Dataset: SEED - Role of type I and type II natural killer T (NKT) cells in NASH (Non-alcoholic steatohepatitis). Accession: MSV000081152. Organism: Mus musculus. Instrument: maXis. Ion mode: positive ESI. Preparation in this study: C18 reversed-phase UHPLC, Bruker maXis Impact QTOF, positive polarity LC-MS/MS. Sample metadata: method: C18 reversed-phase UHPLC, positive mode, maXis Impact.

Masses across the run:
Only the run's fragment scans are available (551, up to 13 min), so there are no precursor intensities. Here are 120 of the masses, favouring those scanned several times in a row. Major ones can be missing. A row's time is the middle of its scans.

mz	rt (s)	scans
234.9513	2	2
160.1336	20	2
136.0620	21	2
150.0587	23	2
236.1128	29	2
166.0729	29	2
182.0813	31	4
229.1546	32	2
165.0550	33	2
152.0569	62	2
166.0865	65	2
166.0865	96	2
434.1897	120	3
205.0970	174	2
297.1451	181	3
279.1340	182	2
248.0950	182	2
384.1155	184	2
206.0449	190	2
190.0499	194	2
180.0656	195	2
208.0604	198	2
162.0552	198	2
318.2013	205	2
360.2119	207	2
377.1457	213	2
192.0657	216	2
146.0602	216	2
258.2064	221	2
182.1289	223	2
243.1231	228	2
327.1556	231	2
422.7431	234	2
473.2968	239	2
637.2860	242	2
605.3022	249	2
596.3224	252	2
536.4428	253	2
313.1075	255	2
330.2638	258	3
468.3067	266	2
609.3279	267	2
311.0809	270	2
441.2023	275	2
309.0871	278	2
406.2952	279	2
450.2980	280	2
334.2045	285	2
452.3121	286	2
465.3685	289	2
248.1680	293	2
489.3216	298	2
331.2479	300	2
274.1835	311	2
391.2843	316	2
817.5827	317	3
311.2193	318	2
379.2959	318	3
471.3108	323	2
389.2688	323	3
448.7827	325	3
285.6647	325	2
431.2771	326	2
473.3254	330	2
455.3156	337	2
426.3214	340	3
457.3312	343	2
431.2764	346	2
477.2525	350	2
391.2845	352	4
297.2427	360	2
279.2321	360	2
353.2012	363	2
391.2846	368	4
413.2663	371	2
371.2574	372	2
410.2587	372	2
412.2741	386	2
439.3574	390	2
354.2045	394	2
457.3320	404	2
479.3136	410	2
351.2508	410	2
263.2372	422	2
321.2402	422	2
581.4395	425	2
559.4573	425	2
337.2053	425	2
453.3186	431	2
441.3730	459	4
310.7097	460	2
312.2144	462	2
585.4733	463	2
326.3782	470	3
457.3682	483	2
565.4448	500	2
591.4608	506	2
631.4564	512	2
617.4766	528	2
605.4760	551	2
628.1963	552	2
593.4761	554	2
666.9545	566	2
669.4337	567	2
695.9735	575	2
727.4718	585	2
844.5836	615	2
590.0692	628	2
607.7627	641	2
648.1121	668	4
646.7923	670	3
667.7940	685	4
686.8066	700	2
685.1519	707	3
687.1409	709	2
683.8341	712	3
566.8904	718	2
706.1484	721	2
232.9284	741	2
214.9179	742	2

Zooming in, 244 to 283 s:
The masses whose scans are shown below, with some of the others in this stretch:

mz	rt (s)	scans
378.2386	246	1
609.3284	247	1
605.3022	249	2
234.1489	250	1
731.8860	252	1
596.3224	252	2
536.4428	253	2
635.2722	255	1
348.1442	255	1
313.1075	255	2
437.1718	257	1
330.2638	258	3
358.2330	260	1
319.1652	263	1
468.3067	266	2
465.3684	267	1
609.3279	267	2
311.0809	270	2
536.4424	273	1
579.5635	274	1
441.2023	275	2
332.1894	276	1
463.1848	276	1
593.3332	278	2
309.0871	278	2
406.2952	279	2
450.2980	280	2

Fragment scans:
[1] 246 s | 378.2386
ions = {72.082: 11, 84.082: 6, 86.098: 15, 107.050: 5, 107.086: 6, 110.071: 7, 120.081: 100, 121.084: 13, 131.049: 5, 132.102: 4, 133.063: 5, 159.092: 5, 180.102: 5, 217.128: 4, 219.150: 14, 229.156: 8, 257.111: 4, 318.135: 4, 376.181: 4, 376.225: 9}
C20H32N3O4+; most likely C20H31N3O4 as [M+H]+. No structure assigned. (p = 0.94).
Assigned peaks: 72.082 C4H10N+; 107.050 C7H7O+; 107.086 C8H11+; 110.071 C5H8N3+; 120.081 C8H10N+; 131.049 C9H7O+; 132.102 C6H14NO2+; 159.092 C10H11N2+; 180.102 C10H14NO2+; 219.150 C13H19N2O+; 229.156 C11H21N2O3+
Structure candidates for C20H31N3O4 [M+H]+, most likely first: Phe-Val-Ile, CCC(C)C(NC(=O)C(NC(=O)C(N)Cc1ccccc1)C(C)C)C(=O)O, p=5%; Phe-Leu-Val, CC(C)CC(NC(=O)C(N)Cc1ccccc1)C(=O)NC(C(=O)O)C(C)C, p=5%; Phe-Ile-Val, CCC(C)C(NC(=O)C(N)Cc1ccccc1)C(=O)NC(C(=O)O)C(C)C, p=4%; something else, p=86%

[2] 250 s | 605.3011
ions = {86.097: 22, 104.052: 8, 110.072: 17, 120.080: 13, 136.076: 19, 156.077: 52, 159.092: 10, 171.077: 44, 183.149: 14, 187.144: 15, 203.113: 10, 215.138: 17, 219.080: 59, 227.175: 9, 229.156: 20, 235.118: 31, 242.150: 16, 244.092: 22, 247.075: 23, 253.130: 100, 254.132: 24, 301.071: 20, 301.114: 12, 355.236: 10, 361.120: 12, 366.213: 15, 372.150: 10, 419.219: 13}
Low-mass fragments fit 171.077 C7H11N2O3+, 159.092 C10H11N2+, 156.077 C6H10N3O2+, 136.076 C8H10NO+, 86.097 C5H12N+. Commonly read as 136.076 (tyrosine immonium), 86.097 (leucine or isoleucine immonium), though other structures fit. No formula scored well. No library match.

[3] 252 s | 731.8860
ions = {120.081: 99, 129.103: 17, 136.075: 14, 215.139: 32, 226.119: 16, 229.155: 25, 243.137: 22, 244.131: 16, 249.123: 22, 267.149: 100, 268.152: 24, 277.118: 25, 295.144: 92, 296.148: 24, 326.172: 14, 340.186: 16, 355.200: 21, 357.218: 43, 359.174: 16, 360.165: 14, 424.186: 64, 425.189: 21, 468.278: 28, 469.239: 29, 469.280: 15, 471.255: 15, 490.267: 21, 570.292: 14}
Low-mass fragments fit 120.081 C8H10N+. Commonly read as 120.081 (phenylalanine immonium), though other structures fit. No formula scored well. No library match.

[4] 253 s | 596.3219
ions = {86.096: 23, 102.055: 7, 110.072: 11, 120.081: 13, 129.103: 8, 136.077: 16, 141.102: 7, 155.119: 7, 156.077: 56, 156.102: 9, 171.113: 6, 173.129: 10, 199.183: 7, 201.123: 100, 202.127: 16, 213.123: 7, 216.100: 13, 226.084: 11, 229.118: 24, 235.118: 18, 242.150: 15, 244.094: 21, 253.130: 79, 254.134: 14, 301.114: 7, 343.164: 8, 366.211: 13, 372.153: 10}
Low-mass fragments fit 173.129 C8H17N2O2+, 171.113 C8H15N2O2+, 156.102 C8H14NO2+, 156.077 C6H10N3O2+, 120.081 C8H10N+, 110.072 C5H8N3+, 102.055 C4H8NO2+, 86.096 C5H12N+. Commonly read as 86.096 (leucine or isoleucine immonium), though other structures fit. No formula scored well. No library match.

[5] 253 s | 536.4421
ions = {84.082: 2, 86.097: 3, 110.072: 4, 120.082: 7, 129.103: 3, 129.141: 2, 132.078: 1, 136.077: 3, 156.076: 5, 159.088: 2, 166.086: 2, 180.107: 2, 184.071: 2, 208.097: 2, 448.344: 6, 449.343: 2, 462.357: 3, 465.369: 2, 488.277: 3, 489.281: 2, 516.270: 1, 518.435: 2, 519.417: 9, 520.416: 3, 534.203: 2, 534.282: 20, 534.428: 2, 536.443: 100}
Tentative composition C31H58N3O4+.

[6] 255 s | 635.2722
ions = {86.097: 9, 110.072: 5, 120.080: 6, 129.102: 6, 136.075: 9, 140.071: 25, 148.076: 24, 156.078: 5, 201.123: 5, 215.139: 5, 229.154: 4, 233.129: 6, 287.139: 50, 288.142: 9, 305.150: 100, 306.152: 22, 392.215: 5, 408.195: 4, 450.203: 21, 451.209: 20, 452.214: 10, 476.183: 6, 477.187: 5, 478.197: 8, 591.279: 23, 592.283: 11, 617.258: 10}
C33H39N4O9+; most likely C33H38N4O9 as [M+H]+. No structure assigned. (p = 0.91). Likely class: Tetrapyrroles and derivatives.
Assigned peaks: 86.097 C5H12N+; 110.072 C5H8N3+; 120.080 C8H10N+; 129.102 C6H13N2O+; 140.071 C7H10NO2+; 148.076 C9H10NO+; 156.078 C6H10N3O2+; 201.123 C9H17N2O3+; 215.139 C10H19N2O3+; 229.154 C11H21N2O3+; 233.129 C13H17N2O2+; 287.139 C16H19N2O3+; 305.150 C16H21N2O4+; 450.203 C25H28N3O5+; 451.209 C22H31N2O8+; 476.183 C26H26N3O6+; 477.187 C23H29N2O9+; 478.197 C26H28N3O6+

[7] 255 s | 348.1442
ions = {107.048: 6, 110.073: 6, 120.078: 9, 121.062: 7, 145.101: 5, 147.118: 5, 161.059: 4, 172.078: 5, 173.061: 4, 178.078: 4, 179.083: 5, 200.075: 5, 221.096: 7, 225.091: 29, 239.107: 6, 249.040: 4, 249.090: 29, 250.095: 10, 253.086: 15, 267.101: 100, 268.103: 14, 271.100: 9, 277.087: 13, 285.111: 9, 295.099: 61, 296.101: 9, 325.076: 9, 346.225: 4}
C18H22NO6+; most likely C18H18O6 as [M+NH4]+. No structure assigned. (p = 0.95).
Assigned peaks: 107.048 C7H7O+; 145.101 C11H13+; 147.118 C11H15+; 221.096 C16H13O+; 225.091 C15H13O2+; 239.107 C16H15O2+; 249.040 C12H9O6+; 253.086 C16H13O3+; 267.101 C17H15O3+

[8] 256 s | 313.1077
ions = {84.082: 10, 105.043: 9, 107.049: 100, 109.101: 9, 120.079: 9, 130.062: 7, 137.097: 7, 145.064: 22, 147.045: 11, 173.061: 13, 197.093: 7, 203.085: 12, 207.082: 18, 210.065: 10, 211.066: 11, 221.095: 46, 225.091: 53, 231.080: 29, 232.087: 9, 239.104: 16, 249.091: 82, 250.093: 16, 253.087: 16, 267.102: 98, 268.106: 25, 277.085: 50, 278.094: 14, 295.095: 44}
Comes out with scan 7, and the two masses fit one molecule, C18H18O6, as [M+NH4]+ there and [M+H-H2O]+ here. Without that clue: Precursor loses CH2O2 to 267.102, C2H4O2 to 253.087, CH2O2 + H2O to 249.091. Low-mass fragments fit 109.101 C8H13+, 107.049 C7H7O+. No formula scored well. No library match.

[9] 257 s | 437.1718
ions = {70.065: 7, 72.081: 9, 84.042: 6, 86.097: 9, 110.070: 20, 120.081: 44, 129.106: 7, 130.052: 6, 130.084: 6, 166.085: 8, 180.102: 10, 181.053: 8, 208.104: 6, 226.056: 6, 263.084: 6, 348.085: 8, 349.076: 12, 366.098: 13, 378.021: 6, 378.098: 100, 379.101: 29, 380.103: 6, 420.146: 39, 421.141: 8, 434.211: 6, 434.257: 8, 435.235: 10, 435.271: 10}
Precursor loses NH3 to 420.146, C3H9N to 378.098. Low-mass fragments fit 120.081 C8H10N+, 72.081 C4H10N+, 70.065 C4H8N+. Commonly read as 120.081 (phenylalanine immonium), though other structures fit. Formula candidates: C22H27ClN4NaO2+ 0.25; C19H30N2NaO6S+ 0.17. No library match.

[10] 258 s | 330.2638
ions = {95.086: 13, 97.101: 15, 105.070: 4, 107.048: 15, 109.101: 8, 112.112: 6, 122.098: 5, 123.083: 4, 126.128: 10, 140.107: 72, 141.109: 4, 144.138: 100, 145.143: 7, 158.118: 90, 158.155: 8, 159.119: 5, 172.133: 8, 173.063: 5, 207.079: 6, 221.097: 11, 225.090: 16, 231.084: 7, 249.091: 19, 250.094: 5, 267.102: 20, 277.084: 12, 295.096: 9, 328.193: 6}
C18H36NO4+; most likely C18H35NO4 as [M+H]+. No structure assigned. (p = 0.77).
Assigned peaks: 95.086 C7H11+; 97.101 C7H13+; 105.070 C8H9+; 109.101 C8H13+; 112.112 C7H14N+; 126.128 C8H16N+; 140.107 C8H14NO+; 144.138 C8H18NO+; 158.118 C8H16NO2+; 158.155 C9H20NO+; 172.133 C9H18NO2+

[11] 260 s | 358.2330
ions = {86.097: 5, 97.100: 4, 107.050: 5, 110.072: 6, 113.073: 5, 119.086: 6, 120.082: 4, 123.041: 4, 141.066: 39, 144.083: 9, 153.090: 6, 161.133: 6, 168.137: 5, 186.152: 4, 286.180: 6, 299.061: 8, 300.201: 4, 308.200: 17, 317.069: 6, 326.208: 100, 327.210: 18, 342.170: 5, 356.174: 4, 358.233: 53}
Precursor loses CH4O to 326.208. Low-mass fragments fit 161.133 C12H17+, 119.086 C9H11+, 110.072 C5H8N3+. No formula scored well. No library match.

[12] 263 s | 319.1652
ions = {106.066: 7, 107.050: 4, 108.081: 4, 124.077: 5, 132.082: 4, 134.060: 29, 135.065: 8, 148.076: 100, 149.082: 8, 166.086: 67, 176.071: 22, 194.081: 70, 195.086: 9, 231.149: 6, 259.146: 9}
C17H23N2O4+; most likely C17H22N2O4 as [M+H]+. No structure assigned. (p = 0.87).
Assigned peaks: 106.066 C7H8N+; 108.081 C7H10N+; 132.082 C9H10N+; 134.060 C8H8NO+; 148.076 C9H10NO+; 166.086 C9H12NO2+; 176.071 C10H10NO2+; 194.081 C10H12NO3+; 231.149 C14H19N2O+

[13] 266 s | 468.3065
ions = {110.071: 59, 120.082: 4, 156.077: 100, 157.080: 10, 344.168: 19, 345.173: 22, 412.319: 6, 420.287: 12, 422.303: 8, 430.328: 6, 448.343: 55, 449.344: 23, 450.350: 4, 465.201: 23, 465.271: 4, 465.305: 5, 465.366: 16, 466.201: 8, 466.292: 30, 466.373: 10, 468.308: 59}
Tentative composition C24H42N3O6+. This scan alone may not settle the call.

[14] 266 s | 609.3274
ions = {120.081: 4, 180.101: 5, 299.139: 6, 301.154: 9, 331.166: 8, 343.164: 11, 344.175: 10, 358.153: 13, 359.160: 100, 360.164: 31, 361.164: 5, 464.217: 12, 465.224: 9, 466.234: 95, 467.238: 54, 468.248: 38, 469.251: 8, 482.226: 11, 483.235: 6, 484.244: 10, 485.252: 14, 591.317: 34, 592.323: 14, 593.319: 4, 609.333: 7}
C33H45N4O7+; most likely C33H44N4O7 as [M+H]+. No structure assigned. (p = 0.99).
Assigned peaks: 120.081 C8H10N+; 299.139 C17H19N2O3+; 331.166 C18H23N2O4+; 358.153 C19H22N2O5+•; 359.160 C19H23N2O5+; 466.234 C26H32N3O5+; 484.244 C26H34N3O6+; 485.252 C26H35N3O6+•; 591.317 C33H43N4O6+; 609.333 C33H45N4O7+ precursor

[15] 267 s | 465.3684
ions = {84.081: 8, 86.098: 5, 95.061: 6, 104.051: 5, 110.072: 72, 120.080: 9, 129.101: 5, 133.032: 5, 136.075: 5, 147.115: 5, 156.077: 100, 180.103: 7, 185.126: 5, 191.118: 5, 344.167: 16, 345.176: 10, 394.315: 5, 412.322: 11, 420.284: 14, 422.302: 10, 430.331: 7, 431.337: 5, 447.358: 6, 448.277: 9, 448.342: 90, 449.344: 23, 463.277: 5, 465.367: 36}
Tentative composition C27H49N2O4+.

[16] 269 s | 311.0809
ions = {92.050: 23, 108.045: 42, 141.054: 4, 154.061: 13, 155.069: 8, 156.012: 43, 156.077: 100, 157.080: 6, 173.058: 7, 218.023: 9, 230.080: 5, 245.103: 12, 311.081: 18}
[M+H]+ of C12H14N4O4S, probably Sulfadimethoxine, COc1cc(NS(=O)(=O)c2ccc(N)cc2)nc(OC)n1. (p = 0.79). Likely class: Benzene and substituted derivatives.
Assigned peaks: 92.050 C6H6N+ from *c1ccc(N)cc1; 108.045 C6H6NO+; 154.061 C6H8N3O2+ from *Nc1cc(OC)nc(OC)n1; 156.012 C6H6NO2S+ from *S(=O)(=O)c1ccc(N)cc1; 156.077 C6H10N3O2+ from *Nc1cc(OC)nc(OC)n1; 218.023 C6H8N3O4S+ from *S(=O)(=O)Nc1cc(OC)nc(OC)n1; 245.103 C12H13N4O2+; 311.081 C12H15N4O4S+ precursor
Structure candidates for C12H14N4O4S [M+H]+, most likely first: Sulfadimethoxine, COc1cc(NS(=O)(=O)c2ccc(N)cc2)nc(OC)n1, p=79%; sulphamoprine, COc1cc(OC)nc(NS(=O)(=O)c2ccc(N)cc2)n1, p=9%; Sulfadoxine, COc1ncnc(NS(=O)(=O)c2ccc(N)cc2)c1OC, p=5%; something else, p=7%

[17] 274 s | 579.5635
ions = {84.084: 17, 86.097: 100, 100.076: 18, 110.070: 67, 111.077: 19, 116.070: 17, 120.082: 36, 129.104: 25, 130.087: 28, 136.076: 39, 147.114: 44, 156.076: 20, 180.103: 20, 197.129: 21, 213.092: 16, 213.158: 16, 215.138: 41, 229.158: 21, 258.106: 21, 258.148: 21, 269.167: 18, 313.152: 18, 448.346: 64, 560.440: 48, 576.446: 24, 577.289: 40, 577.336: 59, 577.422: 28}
Low-mass fragments fit 136.076 C8H10NO+, 130.087 C6H12NO2+, 100.076 C5H10NO+, 86.097 C5H12N+. Commonly read as 136.076 (tyrosine immonium), 86.097 (leucine or isoleucine immonium), though other structures fit. No formula scored well. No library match.

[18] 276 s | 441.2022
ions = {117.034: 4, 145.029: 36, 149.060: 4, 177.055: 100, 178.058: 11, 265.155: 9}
[M+H]+ of Diferuloyl putrescine (C24H28N2O6); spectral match. COc1cc(C=CC(=O)NCCCCNC(=O)C=Cc2ccc(O)c(OC)c2)ccc1O.
Assigned peaks: 117.034 C8H5O+; 145.029 C9H5O2+; 149.060 C9H9O2+ from *C=Cc1ccc(O)c(OC)c1; 177.055 C10H9O3+ feruloyl acylium; 265.155 C14H21N2O3+ from *NCCCCNC(=O)C=Cc1ccc(O)c(OC)c1

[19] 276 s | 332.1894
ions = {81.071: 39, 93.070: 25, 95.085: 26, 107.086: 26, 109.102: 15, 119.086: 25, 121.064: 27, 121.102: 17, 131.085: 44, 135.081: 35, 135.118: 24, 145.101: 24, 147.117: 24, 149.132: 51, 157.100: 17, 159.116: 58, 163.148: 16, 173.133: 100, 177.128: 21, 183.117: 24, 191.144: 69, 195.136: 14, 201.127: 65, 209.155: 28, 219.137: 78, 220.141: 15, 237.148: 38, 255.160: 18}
The ion is C16H30NO4S+. (p = 0.90).
Assigned peaks: 81.071 C6H9+; 93.070 C7H9+; 95.085 C7H11+; 107.086 C8H11+; 109.102 C8H13+; 119.086 C9H11+; 121.064 C8H9O+; 121.102 C9H13+; 135.081 C9H11O+; 135.118 C10H15+; 145.101 C11H13+; 147.117 C11H15+; 149.132 C11H17+; 159.116 C12H15+; 163.148 C12H19+; 173.133 C13H17+; 177.128 C12H17O+; 183.117 C14H15+; 191.144 C13H19O+; 201.127 C14H17O+; 209.155 C13H21O2+; 237.148 C14H21O3+; 255.160 C14H23O4+

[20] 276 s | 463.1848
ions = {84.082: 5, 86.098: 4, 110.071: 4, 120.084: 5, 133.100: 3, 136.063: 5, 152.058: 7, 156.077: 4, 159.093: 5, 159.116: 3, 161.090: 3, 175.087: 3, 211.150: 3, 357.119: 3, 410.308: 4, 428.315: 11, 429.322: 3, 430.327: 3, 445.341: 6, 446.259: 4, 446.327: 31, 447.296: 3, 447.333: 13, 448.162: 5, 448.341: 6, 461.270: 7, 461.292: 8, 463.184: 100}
Elutes with scan 18, and together they fit one molecule, C24H28N2O6, as [M+H]+ there and [M+Na]+ here. That would make the ion C24H28N2NaO6+.

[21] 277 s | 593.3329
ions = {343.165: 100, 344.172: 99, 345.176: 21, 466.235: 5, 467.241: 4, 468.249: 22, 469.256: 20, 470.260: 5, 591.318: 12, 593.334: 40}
C33H45N4O6+; most likely C33H44N4O6 as [M+H]+. No structure assigned.

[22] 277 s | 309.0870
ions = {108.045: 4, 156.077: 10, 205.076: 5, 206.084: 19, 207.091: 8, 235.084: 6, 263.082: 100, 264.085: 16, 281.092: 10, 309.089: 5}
[M+H]+ of C17H12N2O4, probably Flazin, O=C(O)c1cc2c([nH]c3ccccc32)c(-c2ccc(CO)o2)n1. (p = 0.81). Likely class: Harmala alkaloids.
Assigned peaks: 108.045 C6H6NO+; 205.076 C14H9N2+; 206.084 C14H10N2+•; 263.082 C16H11N2O2+; 281.092 C16H13N2O3+; 309.089 C17H13N2O4+ precursor
Structure candidates for C17H12N2O4 [M+H]+, most likely first: Flazin, O=C(O)c1cc2c([nH]c3ccccc32)c(-c2ccc(CO)o2)n1, p=81%; something else, p=19%

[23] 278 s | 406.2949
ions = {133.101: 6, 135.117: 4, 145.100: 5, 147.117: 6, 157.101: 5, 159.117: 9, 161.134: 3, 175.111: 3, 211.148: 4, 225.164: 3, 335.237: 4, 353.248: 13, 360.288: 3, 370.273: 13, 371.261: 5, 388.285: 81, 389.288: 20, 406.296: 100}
C24H40NO4+; most likely C24H39NO4 as [M+H]+. No structure assigned. (p = 0.78).
Assigned peaks: 133.101 C10H13+; 135.117 C10H15+; 145.100 C11H13+; 147.117 C11H15+; 157.101 C12H13+; 159.117 C12H15+; 161.134 C12H17+; 211.148 C16H19+; 335.237 C24H31O+; 353.248 C24H33O2+; 388.285 C24H38NO3+; 406.296 C24H40NO4+ precursor
Structure candidates for C24H39NO4 [M+H]+, most likely first: CC(CCC(=O)O)C1CCC2C3C(=NO)CC4CC(O)CCC4(C)C3CCC12C, p=13%; CC(CCC(=O)O)C1CCC2C3NC(=O)CC4CC(O)CCC4(C)C3CCC12C, p=10%; CC(CCC(=O)O)C1CCC2C3CCC4CC(O)CCC4(C)C3CC(=O)NC12C, p=6%; CC(CCC(=O)O)C1CCC2C3C(N)C(=O)C4CC(O)CCC4(C)C3CCC12C (in silico), p=6%; CC(CCC(=O)O)C1CCC2C1(C)CCC1C3(C)CCC(O)CC3CC(=O)C12N, p=4%; something else, p=61%

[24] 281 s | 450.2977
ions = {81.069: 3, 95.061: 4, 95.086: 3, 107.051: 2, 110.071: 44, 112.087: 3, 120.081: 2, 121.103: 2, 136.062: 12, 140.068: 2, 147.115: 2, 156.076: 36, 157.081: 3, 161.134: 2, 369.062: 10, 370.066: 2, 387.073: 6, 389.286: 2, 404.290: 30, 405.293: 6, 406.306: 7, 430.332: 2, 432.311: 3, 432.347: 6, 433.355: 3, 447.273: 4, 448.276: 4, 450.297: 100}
C24H40N3O5+; most likely C24H39N3O5 as [M+H]+. No structure assigned. (p = 0.78).
Assigned peaks: 81.069 C6H9+; 95.061 C5H7N2+; 95.086 C7H11+; 110.071 C5H8N3+; 112.087 C5H10N3+; 120.081 C8H10N+; 136.062 C7H8N2O+•; 156.076 C6H10N3O2+; 161.134 C12H17+; 450.297 C24H40N3O5+ precursor

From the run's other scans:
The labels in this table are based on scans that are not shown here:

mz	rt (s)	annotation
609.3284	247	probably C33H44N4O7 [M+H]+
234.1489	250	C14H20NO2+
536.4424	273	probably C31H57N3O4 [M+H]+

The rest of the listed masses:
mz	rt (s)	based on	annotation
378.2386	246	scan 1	probably C20H31N3O4 [M+H]+
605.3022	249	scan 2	unknown
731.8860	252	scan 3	unknown
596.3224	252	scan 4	unknown
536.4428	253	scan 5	tentatively C31H58N3O4+
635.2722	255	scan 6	probably C33H38N4O9 [M+H]+
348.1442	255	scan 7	probably C18H18O6 [M+NH4]+
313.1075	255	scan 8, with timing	probably [M+H-H2O]+ of the molecule that gives 348.1442 (C18H18O6)
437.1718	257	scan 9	unknown
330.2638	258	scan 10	probably C18H35NO4 [M+H]+
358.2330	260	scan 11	unknown
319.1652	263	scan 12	probably C17H22N2O4 [M+H]+
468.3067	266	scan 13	tentatively C24H42N3O6+
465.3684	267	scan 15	tentatively C27H49N2O4+
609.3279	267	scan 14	probably C33H44N4O7 [M+H]+
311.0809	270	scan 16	likely Sulfadimethoxine, C12H14N4O4S [M+H]+, often an added standard
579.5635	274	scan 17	unknown
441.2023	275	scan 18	putatively Diferuloyl putrescine, C24H28N2O6 [M+H]+
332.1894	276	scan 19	C16H30NO4S+
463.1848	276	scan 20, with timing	probably [M+Na]+ of the molecule that gives 441.2023 (putatively Diferuloyl putrescine)
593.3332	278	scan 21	probably C33H44N4O6 [M+H]+
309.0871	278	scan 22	likely Flazin, C17H12N2O4 [M+H]+
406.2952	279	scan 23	probably C24H39NO4 [M+H]+
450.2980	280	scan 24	probably C24H39N3O5 [M+H]+

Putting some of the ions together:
- At 255 s, 2 masses probably come from one molecule, C18H18O6: 348.1442 [M+NH4]+ and 313.1075 [M+H-H2O]+.
- At 275 s, 2 masses probably come from one molecule, putatively Diferuloyl putrescine (C24H28N2O6): 441.2023 [M+H]+ and 463.1848 [M+Na]+.